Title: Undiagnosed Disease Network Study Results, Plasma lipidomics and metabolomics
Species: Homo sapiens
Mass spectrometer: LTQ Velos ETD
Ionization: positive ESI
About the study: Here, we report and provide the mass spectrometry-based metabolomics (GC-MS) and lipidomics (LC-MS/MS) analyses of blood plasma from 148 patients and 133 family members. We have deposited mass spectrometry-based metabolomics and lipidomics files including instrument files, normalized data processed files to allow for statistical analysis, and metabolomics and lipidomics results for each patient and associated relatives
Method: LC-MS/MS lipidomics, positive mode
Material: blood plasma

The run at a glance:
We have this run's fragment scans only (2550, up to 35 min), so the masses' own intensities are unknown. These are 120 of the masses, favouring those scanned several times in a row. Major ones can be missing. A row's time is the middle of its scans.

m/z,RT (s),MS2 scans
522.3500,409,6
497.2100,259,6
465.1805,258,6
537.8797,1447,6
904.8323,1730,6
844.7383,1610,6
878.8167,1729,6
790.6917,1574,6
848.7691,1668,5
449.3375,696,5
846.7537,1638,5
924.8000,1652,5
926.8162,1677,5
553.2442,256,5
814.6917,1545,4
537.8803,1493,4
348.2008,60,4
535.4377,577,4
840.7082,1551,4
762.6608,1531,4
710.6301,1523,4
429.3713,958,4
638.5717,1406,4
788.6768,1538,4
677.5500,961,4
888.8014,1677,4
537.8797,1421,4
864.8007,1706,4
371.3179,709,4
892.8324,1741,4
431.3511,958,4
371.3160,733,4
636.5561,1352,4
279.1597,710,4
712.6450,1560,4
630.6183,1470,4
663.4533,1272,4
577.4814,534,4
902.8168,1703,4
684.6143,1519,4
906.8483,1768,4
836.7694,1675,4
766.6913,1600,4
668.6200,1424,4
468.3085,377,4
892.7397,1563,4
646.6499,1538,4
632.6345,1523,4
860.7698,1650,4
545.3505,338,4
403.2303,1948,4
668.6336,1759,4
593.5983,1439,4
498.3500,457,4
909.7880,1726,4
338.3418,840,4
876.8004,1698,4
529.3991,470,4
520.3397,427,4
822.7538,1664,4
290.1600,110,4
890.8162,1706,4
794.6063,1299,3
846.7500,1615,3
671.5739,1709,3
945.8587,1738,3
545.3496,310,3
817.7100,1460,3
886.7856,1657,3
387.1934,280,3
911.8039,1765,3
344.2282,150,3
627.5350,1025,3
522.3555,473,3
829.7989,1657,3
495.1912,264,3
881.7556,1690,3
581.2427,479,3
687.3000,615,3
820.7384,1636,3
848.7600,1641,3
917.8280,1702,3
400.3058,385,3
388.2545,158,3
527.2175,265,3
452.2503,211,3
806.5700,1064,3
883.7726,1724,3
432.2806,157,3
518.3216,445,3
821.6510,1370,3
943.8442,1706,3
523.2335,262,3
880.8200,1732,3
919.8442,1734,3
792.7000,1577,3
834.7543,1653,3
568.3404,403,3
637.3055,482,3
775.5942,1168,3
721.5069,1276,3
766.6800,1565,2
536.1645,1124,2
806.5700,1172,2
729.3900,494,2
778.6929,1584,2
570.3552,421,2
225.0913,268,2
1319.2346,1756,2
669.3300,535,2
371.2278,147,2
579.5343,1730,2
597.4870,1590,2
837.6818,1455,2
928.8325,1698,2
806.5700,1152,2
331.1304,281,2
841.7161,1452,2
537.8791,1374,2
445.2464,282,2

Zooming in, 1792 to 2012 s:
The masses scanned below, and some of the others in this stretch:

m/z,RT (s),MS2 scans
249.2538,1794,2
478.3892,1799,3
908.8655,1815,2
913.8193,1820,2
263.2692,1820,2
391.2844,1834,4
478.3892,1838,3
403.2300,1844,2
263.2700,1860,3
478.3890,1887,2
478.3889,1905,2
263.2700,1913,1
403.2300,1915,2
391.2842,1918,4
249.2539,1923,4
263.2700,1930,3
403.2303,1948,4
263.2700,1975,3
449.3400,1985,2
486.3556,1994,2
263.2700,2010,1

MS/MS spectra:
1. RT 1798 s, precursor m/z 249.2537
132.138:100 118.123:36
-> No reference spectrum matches. Formula: undetermined. Low-mass fragments fit 132.138 C7H18NO+, 118.123 C6H16NO+.

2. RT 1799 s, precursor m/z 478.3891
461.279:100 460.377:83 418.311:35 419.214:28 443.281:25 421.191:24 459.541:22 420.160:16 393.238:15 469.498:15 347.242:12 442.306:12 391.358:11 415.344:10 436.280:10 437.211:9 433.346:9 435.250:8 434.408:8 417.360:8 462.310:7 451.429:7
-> Ion formula probably C29H52NO4+.

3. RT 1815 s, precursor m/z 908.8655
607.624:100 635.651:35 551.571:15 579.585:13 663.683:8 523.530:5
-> The ion is C57H114NO6+. Likely class: Glycerolipids.

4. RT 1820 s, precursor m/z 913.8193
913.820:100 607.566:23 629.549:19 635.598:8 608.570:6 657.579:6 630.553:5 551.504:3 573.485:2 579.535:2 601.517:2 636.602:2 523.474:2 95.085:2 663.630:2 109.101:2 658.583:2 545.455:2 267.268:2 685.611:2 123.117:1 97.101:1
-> C57H110NaO6+; most likely C57H110O6 as [M+Na]+. No structure assigned. Likely class: Glycerolipids.
Fragment ions: 95.085 C7H11+; 97.101 C7H13+; 109.101 C8H13+; 123.117 C9H15+; 267.268 C18H35O+; 523.474 C33H63O4+; 545.455 C33H62NaO4+; 573.485 C35H66NaO4+; 601.517 C37H70NaO4+; 629.549 C39H74NaO4+; 657.579 C41H78NaO4+; 663.630 C43H83O4+; 685.611 C43H82NaO4+; 913.820 C57H110NaO6+ (precursor)

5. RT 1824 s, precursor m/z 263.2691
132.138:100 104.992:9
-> Ion formula probably C14H35N2O2+.
Fragment ions: 132.138 C7H18NO+

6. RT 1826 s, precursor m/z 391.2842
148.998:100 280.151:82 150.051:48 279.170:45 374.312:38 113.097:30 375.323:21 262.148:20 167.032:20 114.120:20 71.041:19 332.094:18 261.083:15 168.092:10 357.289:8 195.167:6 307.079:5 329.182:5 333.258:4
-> Ion formula probably C24H39O4+. Some main peaks are unassigned, so the spectrum may be mixed.

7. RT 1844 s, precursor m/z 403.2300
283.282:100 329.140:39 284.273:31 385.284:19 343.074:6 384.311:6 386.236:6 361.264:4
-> Ion formula probably C20H35O8+. A better scan would help confirm this.

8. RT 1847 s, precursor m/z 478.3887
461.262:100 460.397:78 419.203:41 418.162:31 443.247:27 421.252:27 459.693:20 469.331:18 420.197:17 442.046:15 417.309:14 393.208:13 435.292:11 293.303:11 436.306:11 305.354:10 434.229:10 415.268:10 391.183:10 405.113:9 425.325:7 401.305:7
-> Ion formula probably C29H52NO4+. A better scan would help confirm this.

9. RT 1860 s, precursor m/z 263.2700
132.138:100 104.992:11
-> Ion formula probably C14H35N2O2+.
Fragment ions: 132.138 C7H18NO+

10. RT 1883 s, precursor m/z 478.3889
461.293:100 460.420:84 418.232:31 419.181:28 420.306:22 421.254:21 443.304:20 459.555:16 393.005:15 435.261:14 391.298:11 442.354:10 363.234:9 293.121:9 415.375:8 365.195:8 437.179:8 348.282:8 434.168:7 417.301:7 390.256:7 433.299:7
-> Ion formula probably C29H52NO4+. A better scan would help confirm this.

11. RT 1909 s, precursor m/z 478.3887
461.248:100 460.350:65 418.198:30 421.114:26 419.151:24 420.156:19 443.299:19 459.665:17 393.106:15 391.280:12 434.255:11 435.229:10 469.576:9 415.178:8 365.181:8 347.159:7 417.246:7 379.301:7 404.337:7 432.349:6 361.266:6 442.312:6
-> Ion formula probably C29H52NO4+.

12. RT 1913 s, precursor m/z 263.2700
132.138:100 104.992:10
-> Ion formula probably C14H35N2O2+.
Fragment ions: 132.138 C7H18NO+

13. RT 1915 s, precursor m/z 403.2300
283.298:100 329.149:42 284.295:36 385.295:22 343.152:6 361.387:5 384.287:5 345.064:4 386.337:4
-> Ion formula probably C20H35O8+. A better scan would help confirm this.

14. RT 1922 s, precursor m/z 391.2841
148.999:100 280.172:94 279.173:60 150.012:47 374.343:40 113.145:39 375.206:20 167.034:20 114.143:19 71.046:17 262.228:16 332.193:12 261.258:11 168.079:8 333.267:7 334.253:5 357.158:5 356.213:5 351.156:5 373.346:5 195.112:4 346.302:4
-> Ion formula probably C24H39O4+. Some main peaks are unassigned, so the spectrum may be mixed.

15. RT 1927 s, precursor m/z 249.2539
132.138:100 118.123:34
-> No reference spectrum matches. Formula: undetermined. Low-mass fragments fit 132.138 C7H18NO+, 118.123 C6H16NO+.

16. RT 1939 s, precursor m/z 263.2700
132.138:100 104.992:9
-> Ion formula probably C14H35N2O2+.
Fragment ions: 132.138 C7H18NO+

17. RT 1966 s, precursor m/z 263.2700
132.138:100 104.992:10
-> Ion formula probably C14H35N2O2+.
Fragment ions: 132.138 C7H18NO+

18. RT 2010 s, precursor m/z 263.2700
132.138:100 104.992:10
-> Ion formula probably C14H35N2O2+.
Fragment ions: 132.138 C7H18NO+

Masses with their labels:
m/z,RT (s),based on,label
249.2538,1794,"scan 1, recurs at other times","unknown (perhaps background, or a peak's tail)"
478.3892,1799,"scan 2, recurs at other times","tentatively C29H52NO4+ (perhaps background, or a peak's tail)"
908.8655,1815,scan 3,C57H114NO6+
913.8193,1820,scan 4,probably C57H110O6 [M+Na]+
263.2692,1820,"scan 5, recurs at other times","tentatively C14H35N2O2+ (perhaps background, or a peak's tail)"
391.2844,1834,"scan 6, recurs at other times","tentatively C24H39O4+ (the spectrum may be mixed) (perhaps background, or a peak's tail)"
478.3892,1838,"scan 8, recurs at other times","tentatively C29H52NO4+ (perhaps background, or a peak's tail)"
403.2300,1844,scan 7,tentatively C20H35O8+
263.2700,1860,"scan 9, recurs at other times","tentatively C14H35N2O2+ (perhaps background, or a peak's tail)"
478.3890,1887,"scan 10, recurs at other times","tentatively C29H52NO4+ (perhaps background, or a peak's tail)"
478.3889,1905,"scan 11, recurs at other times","tentatively C29H52NO4+ (perhaps background, or a peak's tail)"
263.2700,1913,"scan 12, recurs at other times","tentatively C14H35N2O2+ (perhaps background, or a peak's tail)"
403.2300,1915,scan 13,tentatively C20H35O8+
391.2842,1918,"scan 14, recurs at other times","tentatively C24H39O4+ (the spectrum may be mixed) (perhaps background, or a peak's tail)"
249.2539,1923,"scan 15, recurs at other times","unknown (perhaps background, or a peak's tail)"
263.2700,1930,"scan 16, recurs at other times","tentatively C14H35N2O2+ (perhaps background, or a peak's tail)"
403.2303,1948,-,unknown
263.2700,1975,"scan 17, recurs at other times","tentatively C14H35N2O2+ (perhaps background, or a peak's tail)"
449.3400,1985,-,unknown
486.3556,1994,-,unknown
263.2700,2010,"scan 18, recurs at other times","tentatively C14H35N2O2+ (perhaps background, or a peak's tail)"